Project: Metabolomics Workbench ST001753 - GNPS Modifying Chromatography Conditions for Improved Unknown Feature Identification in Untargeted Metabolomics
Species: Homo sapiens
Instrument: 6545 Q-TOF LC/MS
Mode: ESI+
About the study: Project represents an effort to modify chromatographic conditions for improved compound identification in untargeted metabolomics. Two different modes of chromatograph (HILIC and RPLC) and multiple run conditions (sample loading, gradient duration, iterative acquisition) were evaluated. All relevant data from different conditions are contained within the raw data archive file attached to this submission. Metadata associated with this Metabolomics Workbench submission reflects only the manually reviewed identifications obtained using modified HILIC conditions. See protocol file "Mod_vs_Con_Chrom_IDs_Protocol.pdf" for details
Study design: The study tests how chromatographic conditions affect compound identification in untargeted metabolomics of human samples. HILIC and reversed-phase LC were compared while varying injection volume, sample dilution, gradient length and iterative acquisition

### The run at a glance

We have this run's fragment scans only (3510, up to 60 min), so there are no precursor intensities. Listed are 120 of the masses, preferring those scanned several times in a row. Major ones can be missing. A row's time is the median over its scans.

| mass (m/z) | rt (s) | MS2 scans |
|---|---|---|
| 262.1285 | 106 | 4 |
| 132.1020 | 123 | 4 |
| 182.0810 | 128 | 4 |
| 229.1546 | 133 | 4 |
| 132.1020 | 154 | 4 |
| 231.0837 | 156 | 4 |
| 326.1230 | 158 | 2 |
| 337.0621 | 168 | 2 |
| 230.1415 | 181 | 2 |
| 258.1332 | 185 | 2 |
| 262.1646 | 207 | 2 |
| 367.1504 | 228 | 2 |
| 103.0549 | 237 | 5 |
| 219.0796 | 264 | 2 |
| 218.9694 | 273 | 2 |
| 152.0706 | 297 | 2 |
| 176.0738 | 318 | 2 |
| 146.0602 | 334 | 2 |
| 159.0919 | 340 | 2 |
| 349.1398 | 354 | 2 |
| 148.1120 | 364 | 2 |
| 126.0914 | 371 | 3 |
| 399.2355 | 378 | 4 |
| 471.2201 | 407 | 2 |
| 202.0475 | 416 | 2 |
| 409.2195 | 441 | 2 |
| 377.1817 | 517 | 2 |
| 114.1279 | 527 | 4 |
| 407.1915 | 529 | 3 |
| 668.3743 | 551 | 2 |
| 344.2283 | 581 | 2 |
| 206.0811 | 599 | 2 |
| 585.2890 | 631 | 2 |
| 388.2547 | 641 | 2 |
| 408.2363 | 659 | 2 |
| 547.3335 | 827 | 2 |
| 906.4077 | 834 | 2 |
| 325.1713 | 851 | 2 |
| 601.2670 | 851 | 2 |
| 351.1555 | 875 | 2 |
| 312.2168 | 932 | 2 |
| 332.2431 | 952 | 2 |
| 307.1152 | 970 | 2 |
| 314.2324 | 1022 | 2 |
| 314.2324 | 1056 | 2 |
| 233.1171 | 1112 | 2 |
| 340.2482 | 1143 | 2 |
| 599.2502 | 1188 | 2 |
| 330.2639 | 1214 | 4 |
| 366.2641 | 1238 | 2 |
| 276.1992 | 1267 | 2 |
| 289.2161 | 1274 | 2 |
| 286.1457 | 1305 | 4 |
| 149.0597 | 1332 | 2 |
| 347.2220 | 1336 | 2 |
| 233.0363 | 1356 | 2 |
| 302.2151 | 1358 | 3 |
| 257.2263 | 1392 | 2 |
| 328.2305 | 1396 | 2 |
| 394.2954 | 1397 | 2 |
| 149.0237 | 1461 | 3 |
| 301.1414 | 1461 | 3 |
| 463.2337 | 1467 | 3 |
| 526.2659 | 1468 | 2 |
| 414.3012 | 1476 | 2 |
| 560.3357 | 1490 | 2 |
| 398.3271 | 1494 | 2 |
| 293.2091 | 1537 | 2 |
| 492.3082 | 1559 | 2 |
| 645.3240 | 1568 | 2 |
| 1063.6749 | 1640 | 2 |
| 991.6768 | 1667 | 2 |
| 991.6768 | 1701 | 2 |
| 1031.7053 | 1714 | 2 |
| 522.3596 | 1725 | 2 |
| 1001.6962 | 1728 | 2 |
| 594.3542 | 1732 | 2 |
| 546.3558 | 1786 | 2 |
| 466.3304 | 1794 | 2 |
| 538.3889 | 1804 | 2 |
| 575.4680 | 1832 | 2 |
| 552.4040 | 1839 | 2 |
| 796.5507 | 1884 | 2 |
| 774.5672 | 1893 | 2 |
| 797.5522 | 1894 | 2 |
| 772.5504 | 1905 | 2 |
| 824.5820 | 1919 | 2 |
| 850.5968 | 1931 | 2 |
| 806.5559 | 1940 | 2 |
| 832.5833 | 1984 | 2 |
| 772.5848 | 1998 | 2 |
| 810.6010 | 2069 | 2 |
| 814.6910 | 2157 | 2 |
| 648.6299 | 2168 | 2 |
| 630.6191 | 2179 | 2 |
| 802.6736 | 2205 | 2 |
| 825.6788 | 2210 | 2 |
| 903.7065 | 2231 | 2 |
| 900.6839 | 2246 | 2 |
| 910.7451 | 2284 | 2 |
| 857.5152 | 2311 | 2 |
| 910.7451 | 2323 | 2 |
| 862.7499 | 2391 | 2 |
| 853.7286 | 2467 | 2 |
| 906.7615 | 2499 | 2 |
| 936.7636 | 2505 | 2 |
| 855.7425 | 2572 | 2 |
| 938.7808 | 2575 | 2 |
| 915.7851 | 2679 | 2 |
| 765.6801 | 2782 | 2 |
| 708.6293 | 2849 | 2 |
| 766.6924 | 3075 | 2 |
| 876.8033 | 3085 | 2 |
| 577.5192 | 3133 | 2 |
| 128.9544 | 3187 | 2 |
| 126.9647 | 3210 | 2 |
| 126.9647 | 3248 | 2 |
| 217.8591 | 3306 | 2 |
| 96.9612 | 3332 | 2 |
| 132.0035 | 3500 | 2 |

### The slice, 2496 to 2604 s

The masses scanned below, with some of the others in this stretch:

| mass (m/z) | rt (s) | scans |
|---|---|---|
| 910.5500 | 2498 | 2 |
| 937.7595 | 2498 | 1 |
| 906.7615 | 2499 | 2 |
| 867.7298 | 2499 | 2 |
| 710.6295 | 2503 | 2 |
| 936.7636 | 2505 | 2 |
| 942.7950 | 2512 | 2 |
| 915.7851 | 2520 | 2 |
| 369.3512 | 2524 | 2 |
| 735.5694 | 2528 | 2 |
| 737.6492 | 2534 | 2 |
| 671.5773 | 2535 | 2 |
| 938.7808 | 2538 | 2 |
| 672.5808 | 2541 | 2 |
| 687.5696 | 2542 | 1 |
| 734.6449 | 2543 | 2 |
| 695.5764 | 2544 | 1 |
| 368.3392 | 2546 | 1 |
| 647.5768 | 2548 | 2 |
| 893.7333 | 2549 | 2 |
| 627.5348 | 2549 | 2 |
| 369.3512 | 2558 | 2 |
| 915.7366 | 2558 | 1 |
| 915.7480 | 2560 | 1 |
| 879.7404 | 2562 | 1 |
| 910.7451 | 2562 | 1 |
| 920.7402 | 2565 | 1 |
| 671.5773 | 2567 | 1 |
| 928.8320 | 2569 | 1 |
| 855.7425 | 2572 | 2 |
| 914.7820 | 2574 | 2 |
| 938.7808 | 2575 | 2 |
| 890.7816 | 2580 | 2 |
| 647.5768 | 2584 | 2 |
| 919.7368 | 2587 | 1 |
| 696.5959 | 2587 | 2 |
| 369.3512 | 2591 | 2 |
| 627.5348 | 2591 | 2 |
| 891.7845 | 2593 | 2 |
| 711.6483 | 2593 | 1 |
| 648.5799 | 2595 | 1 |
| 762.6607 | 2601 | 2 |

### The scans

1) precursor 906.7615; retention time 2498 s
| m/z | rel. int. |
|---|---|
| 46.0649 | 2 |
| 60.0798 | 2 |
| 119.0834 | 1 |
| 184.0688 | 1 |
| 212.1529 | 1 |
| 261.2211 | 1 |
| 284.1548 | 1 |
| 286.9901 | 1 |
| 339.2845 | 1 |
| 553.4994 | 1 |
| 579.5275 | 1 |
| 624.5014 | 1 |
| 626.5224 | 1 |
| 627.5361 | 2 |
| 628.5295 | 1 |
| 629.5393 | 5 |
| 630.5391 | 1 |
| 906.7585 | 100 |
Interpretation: By mass alone: 60.0798 C3H10N+, 46.0649 C2H8N+.

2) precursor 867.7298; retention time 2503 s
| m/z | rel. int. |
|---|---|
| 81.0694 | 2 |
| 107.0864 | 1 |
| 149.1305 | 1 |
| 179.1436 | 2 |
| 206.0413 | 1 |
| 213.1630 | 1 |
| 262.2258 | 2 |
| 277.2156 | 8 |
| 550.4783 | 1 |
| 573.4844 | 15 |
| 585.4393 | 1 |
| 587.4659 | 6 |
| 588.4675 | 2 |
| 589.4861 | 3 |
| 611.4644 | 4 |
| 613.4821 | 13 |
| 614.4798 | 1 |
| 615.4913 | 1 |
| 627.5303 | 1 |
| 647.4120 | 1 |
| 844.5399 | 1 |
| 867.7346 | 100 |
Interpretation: By mass alone: 107.0864 C8H11+, 81.0694 C6H9+.

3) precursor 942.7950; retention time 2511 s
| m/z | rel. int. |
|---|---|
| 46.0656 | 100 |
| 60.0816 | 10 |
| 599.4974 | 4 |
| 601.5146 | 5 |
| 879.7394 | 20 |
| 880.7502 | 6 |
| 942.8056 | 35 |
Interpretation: By mass alone: 60.0816 C3H10N+, 46.0656 C2H8N+.

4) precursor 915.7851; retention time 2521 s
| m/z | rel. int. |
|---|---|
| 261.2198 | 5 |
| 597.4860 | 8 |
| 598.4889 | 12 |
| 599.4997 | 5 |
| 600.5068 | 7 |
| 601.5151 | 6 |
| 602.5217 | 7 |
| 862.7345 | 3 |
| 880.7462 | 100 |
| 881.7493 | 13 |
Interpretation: Tentative composition C57H104NO7+.

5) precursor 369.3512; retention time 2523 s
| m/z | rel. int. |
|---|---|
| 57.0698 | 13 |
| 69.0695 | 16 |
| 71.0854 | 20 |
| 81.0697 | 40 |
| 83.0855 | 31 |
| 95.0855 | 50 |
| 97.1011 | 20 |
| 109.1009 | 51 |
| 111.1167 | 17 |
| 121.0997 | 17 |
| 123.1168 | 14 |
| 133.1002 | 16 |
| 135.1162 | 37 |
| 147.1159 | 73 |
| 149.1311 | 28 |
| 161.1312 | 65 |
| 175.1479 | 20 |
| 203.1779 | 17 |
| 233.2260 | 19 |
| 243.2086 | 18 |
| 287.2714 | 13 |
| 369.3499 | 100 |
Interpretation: Ion formula C27H45+; adduct and structure open. Confidence 1.00.
Peak assignments: 369.3499 C27H45+ precursor; 287.2714 C21H35+ (C6H10 lost); 233.2260 C17H29+ (C10H16 lost); 203.1779 C15H23+ (C12H22 lost); 175.1479 C13H19+ (C14H26 lost); 161.1312 C12H17+; 147.1159 C11H15+; 135.1162 C10H15+; 133.1002 C10H13+; 123.1168 C9H15+; 111.1167 C8H15+; 109.1009 C8H13+; 97.1011 C7H13+; 95.0855 C7H11+; 83.0855 C6H11+; 81.0697 C6H9+; 71.0854 C5H11+; 69.0695 C5H9+; 57.0698 C4H9+

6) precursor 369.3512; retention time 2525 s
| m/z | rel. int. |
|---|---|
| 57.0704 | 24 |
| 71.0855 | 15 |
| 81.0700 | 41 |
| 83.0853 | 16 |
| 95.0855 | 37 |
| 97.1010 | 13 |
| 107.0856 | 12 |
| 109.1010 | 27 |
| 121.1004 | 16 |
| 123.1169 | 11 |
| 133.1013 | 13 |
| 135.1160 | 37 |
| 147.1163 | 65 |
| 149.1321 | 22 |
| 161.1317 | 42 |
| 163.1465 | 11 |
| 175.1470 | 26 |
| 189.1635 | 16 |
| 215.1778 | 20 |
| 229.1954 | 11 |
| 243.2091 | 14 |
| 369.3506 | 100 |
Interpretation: Ion formula C27H45+; adduct and structure open. Confidence 1.00.
Peak assignments: 369.3506 C27H45+ precursor; 243.2091 C18H27+ (C9H18 lost); 229.1954 C17H25+ (C10H20 lost); 215.1778 C16H23+ (C11H22 lost); 189.1635 C14H21+ (C13H24 lost); 175.1470 C13H19+ (C14H26 lost); 161.1317 C12H17+; 149.1321 C11H17+; 147.1163 C11H15+; 135.1160 C10H15+; 133.1013 C10H13+; 123.1169 C9H15+; 121.1004 C9H13+; 109.1010 C8H13+; 107.0856 C8H11+; 97.1010 C7H13+; 95.0855 C7H11+; 83.0853 C6H11+; 81.0700 C6H9+; 71.0855 C5H11+; 57.0704 C4H9+

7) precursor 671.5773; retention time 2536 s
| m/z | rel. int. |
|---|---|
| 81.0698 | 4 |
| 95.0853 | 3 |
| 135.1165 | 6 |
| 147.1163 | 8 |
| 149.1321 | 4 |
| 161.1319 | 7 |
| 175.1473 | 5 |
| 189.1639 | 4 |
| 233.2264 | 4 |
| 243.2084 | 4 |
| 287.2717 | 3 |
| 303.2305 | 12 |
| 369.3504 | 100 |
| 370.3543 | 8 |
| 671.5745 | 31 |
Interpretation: Formula candidates: C47H75O2+, score 0.46. By mass alone: 161.1319 C12H17+, 147.1163 C11H15+, 135.1165 C10H15+.

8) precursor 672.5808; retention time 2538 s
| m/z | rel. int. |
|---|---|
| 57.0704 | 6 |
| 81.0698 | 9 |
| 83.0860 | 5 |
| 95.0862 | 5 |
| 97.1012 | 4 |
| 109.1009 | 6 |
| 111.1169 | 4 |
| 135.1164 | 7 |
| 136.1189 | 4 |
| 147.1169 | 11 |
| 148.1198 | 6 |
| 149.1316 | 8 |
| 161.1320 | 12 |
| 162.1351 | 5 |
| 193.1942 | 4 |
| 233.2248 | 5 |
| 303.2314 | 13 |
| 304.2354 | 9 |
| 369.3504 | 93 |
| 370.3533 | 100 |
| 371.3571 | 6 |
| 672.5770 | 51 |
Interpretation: By mass alone: 161.1320 C12H17+, 149.1316 C11H17+, 147.1169 C11H15+, 135.1164 C10H15+, 109.1009 C8H13+, 81.0698 C6H9+, 57.0704 C4H9+.

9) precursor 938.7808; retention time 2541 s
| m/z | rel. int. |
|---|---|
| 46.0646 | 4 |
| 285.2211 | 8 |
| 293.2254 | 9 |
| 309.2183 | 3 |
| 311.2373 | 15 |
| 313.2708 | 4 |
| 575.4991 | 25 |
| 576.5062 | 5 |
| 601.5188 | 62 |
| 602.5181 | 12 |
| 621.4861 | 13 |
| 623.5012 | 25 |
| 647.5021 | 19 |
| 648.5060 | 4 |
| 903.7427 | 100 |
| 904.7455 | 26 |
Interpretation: Tentative composition C59H104NO7+.
Peak assignments: 903.7427 C59H99O6+ (H2O + NH3 lost); 623.5012 C41H67O4+; 621.4861 C41H65O4+; 601.5188 C39H69O4+; 575.4991 C37H67O4+; 311.2373 C22H31O+; 293.2254 C22H29+; 285.2211 C20H29O+

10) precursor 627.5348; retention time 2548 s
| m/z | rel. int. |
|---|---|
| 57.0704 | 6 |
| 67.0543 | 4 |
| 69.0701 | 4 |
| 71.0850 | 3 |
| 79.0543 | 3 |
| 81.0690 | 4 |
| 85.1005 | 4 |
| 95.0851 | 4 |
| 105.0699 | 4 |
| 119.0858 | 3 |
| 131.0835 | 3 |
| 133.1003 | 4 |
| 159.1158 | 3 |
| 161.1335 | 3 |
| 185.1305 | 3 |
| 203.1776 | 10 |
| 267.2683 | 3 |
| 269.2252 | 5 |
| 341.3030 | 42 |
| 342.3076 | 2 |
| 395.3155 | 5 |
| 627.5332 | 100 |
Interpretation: Tentative composition C41H71O4+. Confidence 0.52.
Peak assignments: 627.5332 C41H71O4+ precursor; 395.3155 C24H43O4+; 341.3030 C21H41O3+; 269.2252 C20H29+; 267.2683 C18H35O+; 159.1158 C12H15+; 133.1003 C10H13+; 119.0858 C9H11+; 105.0699 C8H9+; 95.0851 C7H11+; 85.1005 C6H13+; 81.0690 C6H9+; 79.0543 C6H7+; 71.0850 C5H11+; 69.0701 C5H9+; 67.0543 C5H7+; 57.0704 C4H9+

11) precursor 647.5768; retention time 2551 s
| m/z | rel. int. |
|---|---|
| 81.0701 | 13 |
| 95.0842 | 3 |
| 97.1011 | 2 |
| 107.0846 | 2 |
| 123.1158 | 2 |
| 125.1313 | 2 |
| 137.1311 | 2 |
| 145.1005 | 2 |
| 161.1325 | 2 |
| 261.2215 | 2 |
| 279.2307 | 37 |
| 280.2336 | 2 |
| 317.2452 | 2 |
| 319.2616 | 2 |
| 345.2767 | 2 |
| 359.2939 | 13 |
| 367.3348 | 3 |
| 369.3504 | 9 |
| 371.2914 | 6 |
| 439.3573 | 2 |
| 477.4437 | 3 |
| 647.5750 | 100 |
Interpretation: Tentative composition C45H75O2+. Confidence 0.71.
Peak assignments: 647.5750 C45H75O2+ precursor; 477.4437 C35H57+ (C10H18O2 lost); 439.3573 C30H47O2+; 371.2914 C25H39O2+; 369.3504 C27H45+; 367.3348 C27H43+; 359.2939 C24H39O2+; 345.2767 C23H37O2+; 319.2616 C21H35O2+; 317.2452 C21H33O2+; 279.2307 C18H31O2+; 261.2215 C18H29O+; 161.1325 C12H17+; 145.1005 C11H13+; 125.1313 C9H17+; 123.1158 C9H15+; 107.0846 C8H11+; 97.1011 C7H13+; 81.0701 C6H9+

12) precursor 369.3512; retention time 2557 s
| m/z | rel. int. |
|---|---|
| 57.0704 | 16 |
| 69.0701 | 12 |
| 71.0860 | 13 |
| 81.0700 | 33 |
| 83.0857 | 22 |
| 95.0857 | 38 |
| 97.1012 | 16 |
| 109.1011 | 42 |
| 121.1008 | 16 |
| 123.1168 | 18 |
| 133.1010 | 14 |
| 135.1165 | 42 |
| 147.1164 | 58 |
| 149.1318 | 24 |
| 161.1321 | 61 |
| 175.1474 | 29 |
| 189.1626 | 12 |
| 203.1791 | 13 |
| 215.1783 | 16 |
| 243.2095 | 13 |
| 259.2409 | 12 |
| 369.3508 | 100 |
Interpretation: Ion formula C27H45+; adduct and structure open. Confidence 1.00.
Peak assignments: 369.3508 C27H45+ precursor; 259.2409 C19H31+ (C8H14 lost); 243.2095 C18H27+ (C9H18 lost); 215.1783 C16H23+ (C11H22 lost); 203.1791 C15H23+ (C12H22 lost); 189.1626 C14H21+ (C13H24 lost); 175.1474 C13H19+ (C14H26 lost); 161.1321 C12H17+; 149.1318 C11H17+; 147.1164 C11H15+; 135.1165 C10H15+; 133.1010 C10H13+; 123.1168 C9H15+; 121.1008 C9H13+; 109.1011 C8H13+; 97.1012 C7H13+; 95.0857 C7H11+; 83.0857 C6H11+; 81.0700 C6H9+; 71.0860 C5H11+; 69.0701 C5H9+; 57.0704 C4H9+

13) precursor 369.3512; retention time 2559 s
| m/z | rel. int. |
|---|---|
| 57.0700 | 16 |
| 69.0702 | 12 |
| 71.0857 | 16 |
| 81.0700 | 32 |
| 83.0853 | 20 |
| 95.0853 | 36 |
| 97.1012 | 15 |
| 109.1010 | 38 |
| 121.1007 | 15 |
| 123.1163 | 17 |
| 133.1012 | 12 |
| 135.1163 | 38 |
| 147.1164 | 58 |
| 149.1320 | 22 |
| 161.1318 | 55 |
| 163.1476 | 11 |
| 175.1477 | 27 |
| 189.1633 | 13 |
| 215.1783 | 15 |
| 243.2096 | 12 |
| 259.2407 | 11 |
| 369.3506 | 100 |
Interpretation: Ion formula C27H45+; adduct and structure open. Confidence 1.00.
Peak assignments: 369.3506 C27H45+ precursor; 259.2407 C19H31+ (C8H14 lost); 243.2096 C18H27+ (C9H18 lost); 215.1783 C16H23+ (C11H22 lost); 189.1633 C14H21+ (C13H24 lost); 175.1477 C13H19+ (C14H26 lost); 163.1476 C12H19+; 161.1318 C12H17+; 149.1320 C11H17+; 147.1164 C11H15+; 135.1163 C10H15+; 133.1012 C10H13+; 123.1163 C9H15+; 121.1007 C9H13+; 109.1010 C8H13+; 97.1012 C7H13+; 95.0853 C7H11+; 83.0853 C6H11+; 81.0700 C6H9+; 71.0857 C5H11+; 69.0702 C5H9+; 57.0700 C4H9+

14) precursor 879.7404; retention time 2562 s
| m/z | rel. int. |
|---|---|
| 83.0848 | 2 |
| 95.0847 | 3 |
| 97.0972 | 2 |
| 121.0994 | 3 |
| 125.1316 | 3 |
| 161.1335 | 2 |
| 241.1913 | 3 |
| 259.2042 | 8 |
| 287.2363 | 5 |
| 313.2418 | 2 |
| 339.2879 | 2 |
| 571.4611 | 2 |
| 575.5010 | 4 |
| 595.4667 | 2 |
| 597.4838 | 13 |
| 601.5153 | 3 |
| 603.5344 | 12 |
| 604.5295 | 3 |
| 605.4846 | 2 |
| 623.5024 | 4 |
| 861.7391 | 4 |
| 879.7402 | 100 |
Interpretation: Likely formula C57H98O6 ([M+H]+, ion C57H99O6+). Confidence 0.84.
Peak assignments: 879.7402 C57H99O6+ precursor; 623.5024 C41H67O4+; 603.5344 C39H71O4+; 601.5153 C39H69O4+; 597.4838 C39H65O4+; 575.5010 C37H67O4+; 339.2879 C21H39O3+; 287.2363 C20H31O+; 259.2042 C18H27O+; 125.1316 C9H17+; 95.0847 C7H11+; 83.0848 C6H11+

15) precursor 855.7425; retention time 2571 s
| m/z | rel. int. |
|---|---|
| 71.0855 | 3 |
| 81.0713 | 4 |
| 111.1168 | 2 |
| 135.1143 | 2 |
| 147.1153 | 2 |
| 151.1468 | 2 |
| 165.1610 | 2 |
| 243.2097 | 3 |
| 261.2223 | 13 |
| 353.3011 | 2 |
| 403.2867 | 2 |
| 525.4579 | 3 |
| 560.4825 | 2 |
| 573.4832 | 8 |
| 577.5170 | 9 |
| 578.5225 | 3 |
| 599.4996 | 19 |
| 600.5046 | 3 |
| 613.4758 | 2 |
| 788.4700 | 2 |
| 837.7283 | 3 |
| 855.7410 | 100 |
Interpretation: Tentative composition C55H99O6+.
Peak assignments: 855.7410 C55H99O6+ precursor; 837.7283 C55H97O5+ (H2O lost); 599.4996 C39H67O4+; 577.5170 C37H69O4+; 573.4832 C37H65O4+; 261.2223 C18H29O+; 243.2097 C18H27+; 111.1168 C8H15+; 71.0855 C5H11+

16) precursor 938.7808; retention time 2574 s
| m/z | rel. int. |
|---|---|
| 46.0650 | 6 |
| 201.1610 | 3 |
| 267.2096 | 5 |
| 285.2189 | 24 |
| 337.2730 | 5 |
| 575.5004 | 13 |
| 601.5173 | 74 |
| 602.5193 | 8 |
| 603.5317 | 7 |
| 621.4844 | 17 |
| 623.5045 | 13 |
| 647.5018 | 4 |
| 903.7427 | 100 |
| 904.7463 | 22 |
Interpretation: Tentative composition C59H104NO7+.
Peak assignments: 903.7427 C59H99O6+ (H2O + NH3 lost); 623.5045 C41H67O4+; 621.4844 C41H65O4+; 603.5317 C39H71O4+; 601.5173 C39H69O4+; 575.5004 C37H67O4+; 337.2730 C21H37O3+; 267.2096 C20H27+

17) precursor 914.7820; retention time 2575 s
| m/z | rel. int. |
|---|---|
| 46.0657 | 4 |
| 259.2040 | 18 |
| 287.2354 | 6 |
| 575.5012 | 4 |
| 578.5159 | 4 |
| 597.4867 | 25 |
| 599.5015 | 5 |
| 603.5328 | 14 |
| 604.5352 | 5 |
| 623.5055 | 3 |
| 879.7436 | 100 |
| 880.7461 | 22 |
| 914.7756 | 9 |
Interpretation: Likely formula C57H100O7 ([M+NH4]+, ion C57H104NO7+). Confidence 0.93.
Peak assignments: 914.7756 C57H104NO7+ precursor; 879.7436 C57H99O6+ (H2O + NH3 lost); 603.5328 C39H71O4+; 599.5015 C39H67O4+; 597.4867 C39H65O4+; 287.2354 C20H31O+; 259.2040 C18H27O+

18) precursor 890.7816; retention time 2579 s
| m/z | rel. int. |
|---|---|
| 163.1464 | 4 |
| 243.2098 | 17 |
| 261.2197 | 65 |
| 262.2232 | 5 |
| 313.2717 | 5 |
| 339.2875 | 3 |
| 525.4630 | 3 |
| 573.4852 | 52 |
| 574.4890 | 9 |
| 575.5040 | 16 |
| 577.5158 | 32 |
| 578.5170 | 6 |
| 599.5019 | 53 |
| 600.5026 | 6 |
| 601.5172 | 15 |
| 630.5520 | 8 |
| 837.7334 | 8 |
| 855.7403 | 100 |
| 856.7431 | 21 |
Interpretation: Likely formula C55H100O7 ([M+NH4]+, ion C55H104NO7+). Confidence 0.98.
Peak assignments: 855.7403 C55H99O6+ (H2O + NH3 lost); 837.7334 C55H97O5+ (2 H2O + NH3 lost); 601.5172 C39H69O4+; 577.5158 C37H69O4+; 575.5040 C37H67O4+; 573.4852 C37H65O4+; 313.2717 C19H37O3+; 261.2197 C18H29O+; 243.2098 C18H27+

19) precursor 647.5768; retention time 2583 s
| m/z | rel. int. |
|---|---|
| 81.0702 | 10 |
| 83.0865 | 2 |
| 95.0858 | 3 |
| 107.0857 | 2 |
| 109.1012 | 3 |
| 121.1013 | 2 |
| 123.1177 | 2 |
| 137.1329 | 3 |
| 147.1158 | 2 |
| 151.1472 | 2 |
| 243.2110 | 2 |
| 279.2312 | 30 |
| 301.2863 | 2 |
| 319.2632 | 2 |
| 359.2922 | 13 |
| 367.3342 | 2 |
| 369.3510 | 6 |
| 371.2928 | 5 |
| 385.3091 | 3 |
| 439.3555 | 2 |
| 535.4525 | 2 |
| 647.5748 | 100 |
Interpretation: Tentative composition C45H75O2+. Confidence 0.71.
Peak assignments: 647.5748 C45H75O2+ precursor; 535.4525 C37H59O2+ (C8H16 lost); 439.3555 C30H47O2+; 385.3091 C26H41O2+; 371.2928 C25H39O2+; 369.3510 C27H45+; 367.3342 C27H43+; 359.2922 C24H39O2+; 319.2632 C21H35O2+; 279.2312 C18H31O2+; 243.2110 C18H27+; 151.1472 C11H19+; 147.1158 C11H15+; 137.1329 C10H17+; 121.1013 C9H13+; 109.1012 C8H13+; 107.0857 C8H11+; 95.0858 C7H11+; 81.0702 C6H9+

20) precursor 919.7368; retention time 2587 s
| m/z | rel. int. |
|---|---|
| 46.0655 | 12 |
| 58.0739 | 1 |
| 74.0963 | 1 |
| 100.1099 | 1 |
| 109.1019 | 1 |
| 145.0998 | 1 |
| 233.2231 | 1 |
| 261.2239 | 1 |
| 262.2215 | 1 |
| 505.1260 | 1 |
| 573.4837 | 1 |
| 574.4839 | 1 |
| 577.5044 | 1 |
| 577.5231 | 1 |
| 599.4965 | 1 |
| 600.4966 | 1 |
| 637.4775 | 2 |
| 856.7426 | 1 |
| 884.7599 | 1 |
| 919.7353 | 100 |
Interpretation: By mass alone: 109.1019 C8H13+, 74.0963 C4H12N+, 46.0655 C2H8N+.

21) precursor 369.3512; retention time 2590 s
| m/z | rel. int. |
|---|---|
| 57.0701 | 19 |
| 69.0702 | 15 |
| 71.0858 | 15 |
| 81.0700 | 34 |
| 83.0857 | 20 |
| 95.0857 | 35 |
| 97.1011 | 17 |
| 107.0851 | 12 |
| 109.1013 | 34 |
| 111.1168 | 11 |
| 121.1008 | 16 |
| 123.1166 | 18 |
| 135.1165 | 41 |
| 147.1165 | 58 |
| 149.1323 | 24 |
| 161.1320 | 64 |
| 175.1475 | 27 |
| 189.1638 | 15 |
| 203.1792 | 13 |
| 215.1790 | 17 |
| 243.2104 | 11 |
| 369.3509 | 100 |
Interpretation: Ion formula C27H45+; adduct and structure open. Confidence 1.00.
Peak assignments: 369.3509 C27H45+ precursor; 243.2104 C18H27+ (C9H18 lost); 215.1790 C16H23+ (C11H22 lost); 203.1792 C15H23+ (C12H22 lost); 189.1638 C14H21+ (C13H24 lost); 175.1475 C13H19+ (C14H26 lost); 161.1320 C12H17+; 149.1323 C11H17+; 147.1165 C11H15+; 135.1165 C10H15+; 123.1166 C9H15+; 121.1008 C9H13+; 111.1168 C8H15+; 109.1013 C8H13+; 107.0851 C8H11+; 97.1011 C7H13+; 95.0857 C7H11+; 83.0857 C6H11+; 81.0700 C6H9+; 71.0858 C5H11+; 69.0702 C5H9+; 57.0701 C4H9+

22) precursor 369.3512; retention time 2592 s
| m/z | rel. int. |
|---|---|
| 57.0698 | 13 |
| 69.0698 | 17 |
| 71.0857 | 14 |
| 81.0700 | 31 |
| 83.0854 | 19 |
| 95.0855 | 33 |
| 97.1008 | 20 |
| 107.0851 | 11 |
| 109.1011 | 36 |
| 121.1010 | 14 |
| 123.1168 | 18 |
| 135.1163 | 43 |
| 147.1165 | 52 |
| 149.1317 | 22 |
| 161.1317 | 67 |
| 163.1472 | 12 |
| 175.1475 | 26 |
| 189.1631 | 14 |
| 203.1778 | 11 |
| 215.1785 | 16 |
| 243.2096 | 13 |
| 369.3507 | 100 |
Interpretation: Ion formula C27H45+; adduct and structure open. Confidence 1.00.
Peak assignments: 369.3507 C27H45+ precursor; 243.2096 C18H27+ (C9H18 lost); 215.1785 C16H23+ (C11H22 lost); 203.1778 C15H23+ (C12H22 lost); 189.1631 C14H21+ (C13H24 lost); 175.1475 C13H19+ (C14H26 lost); 163.1472 C12H19+; 161.1317 C12H17+; 149.1317 C11H17+; 147.1165 C11H15+; 135.1163 C10H15+; 123.1168 C9H15+; 121.1010 C9H13+; 109.1011 C8H13+; 107.0851 C8H11+; 97.1008 C7H13+; 95.0855 C7H11+; 83.0854 C6H11+; 81.0700 C6H9+; 71.0857 C5H11+; 69.0698 C5H9+; 57.0698 C4H9+

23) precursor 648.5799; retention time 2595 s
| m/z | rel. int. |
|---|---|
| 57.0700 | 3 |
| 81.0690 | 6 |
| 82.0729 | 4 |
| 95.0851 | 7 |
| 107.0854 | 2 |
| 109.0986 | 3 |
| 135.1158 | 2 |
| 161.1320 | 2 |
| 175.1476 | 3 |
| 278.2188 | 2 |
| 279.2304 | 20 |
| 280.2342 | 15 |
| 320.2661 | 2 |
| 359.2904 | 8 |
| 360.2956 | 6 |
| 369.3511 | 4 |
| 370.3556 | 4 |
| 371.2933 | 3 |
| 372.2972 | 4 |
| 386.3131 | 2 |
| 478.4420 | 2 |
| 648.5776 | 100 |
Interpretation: By mass alone: 161.1320 C12H17+, 135.1158 C10H15+, 107.0854 C8H11+, 95.0851 C7H11+, 81.0690 C6H9+, 57.0700 C4H9+.

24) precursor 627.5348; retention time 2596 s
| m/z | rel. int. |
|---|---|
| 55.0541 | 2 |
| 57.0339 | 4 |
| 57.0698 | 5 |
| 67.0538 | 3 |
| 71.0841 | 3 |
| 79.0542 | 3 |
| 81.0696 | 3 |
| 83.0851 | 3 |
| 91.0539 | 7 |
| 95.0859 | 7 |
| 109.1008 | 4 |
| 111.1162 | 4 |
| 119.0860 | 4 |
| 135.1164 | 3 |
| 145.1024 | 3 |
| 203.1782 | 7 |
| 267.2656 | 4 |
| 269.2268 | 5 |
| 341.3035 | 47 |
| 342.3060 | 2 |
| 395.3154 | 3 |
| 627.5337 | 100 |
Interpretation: Likely formula C41H72O5 ([M+H-H2O]+, ion C41H71O4+). Confidence 0.89.
Peak assignments: 627.5337 C41H71O4+ precursor; 395.3154 C24H43O4+; 341.3035 C21H41O3+; 269.2268 C20H29+; 203.1782 C15H23+; 135.1164 C10H15+; 119.0860 C9H11+; 111.1162 C8H15+; 109.1008 C8H13+; 95.0859 C7H11+; 91.0539 C7H7+; 83.0851 C6H11+; 81.0696 C6H9+; 79.0542 C6H7+; 67.0538 C5H7+; 57.0698 C4H9+; 57.0339 C3H5O+; 55.0541 C4H7+

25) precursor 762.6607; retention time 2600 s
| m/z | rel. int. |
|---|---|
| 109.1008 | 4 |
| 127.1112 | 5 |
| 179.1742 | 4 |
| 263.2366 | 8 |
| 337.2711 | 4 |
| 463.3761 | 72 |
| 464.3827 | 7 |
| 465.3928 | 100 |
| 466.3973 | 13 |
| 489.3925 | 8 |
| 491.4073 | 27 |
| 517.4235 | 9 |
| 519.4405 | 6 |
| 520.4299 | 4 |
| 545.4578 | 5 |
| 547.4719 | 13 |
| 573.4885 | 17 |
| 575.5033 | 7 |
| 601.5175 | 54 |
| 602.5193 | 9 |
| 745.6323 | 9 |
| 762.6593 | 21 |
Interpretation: triacylglycerol; TG 44:3; C47H84O6; [M+NH4]+.
Peak assignments: 762.6593 C47H88NO6+ precursor; 745.6323 C47H85O6+ (NH3 lost); 601.5175 C39H69O4+ (C8H19NO2 lost); 575.5033 C37H67O4+ (C10H21NO2 lost); 573.4885 C37H65O4+ (C10H23NO2 lost); 547.4719 C35H63O4+; 545.4578 C35H61O4+; 519.4405 C33H59O4+; 517.4235 C33H57O4+; 491.4073 C31H55O4+; 489.3925 C31H53O4+; 465.3928 C29H53O4+; 463.3761 C29H51O4+; 337.2711 C21H37O3+; 263.2366 C18H31O+; 127.1112 C8H15O+; 109.1008 C8H13+

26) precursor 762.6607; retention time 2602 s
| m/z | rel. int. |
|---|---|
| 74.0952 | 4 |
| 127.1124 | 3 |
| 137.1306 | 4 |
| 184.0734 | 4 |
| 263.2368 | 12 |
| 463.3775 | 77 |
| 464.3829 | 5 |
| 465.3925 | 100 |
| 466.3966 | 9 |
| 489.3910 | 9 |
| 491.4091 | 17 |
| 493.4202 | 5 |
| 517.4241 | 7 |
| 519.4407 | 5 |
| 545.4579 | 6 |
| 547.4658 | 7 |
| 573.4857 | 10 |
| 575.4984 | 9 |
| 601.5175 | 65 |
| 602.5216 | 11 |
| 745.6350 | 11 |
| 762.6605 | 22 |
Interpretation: [M+NH4]+ of TG 44:3, C47H84O6 (rule-based lipid annotation).
Peak assignments: 762.6605 C47H88NO6+ precursor; 745.6350 C47H85O6+ (NH3 lost); 601.5175 C39H69O4+ (C8H19NO2 lost); 573.4857 C37H65O4+ (C10H23NO2 lost); 545.4579 C35H61O4+; 519.4407 C33H59O4+; 517.4241 C33H57O4+; 491.4091 C31H55O4+; 489.3910 C31H53O4+; 465.3925 C29H53O4+; 463.3775 C29H51O4+; 263.2368 C18H31O+

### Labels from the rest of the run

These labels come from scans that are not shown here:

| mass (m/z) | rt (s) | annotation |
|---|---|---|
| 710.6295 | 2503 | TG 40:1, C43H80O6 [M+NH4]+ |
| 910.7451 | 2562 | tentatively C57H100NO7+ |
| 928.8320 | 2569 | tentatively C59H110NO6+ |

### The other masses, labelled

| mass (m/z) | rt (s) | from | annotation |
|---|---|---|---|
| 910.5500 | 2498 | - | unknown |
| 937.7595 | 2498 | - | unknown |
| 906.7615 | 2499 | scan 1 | unknown |
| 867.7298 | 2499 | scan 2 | unknown |
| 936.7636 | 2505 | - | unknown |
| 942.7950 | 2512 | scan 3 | unknown |
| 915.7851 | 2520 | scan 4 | perhaps an isotope peak of C57H104NO7+ |
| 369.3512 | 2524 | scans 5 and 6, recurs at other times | C27H45+ (perhaps background, or a peak's tail) |
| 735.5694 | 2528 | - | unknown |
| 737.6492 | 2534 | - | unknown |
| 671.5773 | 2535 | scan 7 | unknown |
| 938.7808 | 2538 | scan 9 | tentatively C59H104NO7+ |
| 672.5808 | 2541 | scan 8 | unknown |
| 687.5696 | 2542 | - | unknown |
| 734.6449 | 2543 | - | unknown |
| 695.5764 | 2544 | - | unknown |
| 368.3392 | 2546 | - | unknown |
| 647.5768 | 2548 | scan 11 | tentatively C45H75O2+ |
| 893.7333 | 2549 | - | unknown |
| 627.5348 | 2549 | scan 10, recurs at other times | tentatively C41H71O4+ (perhaps background, or a peak's tail) |
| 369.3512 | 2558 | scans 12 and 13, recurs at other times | C27H45+ (perhaps background, or a peak's tail) |
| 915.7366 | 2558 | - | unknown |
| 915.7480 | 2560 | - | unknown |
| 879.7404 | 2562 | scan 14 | probably C57H98O6 [M+H]+ |
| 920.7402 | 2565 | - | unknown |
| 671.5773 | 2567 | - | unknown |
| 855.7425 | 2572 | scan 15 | tentatively C55H99O6+ |
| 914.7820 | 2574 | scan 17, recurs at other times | probably C57H100O7 [M+NH4]+ (perhaps background, or a peak's tail) |
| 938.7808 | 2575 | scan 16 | tentatively C59H104NO7+ |
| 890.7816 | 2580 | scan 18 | probably C55H100O7 [M+NH4]+ |
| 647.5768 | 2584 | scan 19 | tentatively C45H75O2+ |
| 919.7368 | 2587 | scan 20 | unknown |
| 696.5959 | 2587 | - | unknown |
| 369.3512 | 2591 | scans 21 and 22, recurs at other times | C27H45+ (perhaps background, or a peak's tail) |
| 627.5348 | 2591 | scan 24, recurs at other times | probably C41H72O5 [M+H-H2O]+ (perhaps background, or a peak's tail) |
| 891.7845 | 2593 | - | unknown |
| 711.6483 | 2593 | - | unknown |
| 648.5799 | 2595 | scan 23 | unknown |
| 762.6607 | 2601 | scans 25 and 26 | TG 44:3, C47H84O6 [M+NH4]+ |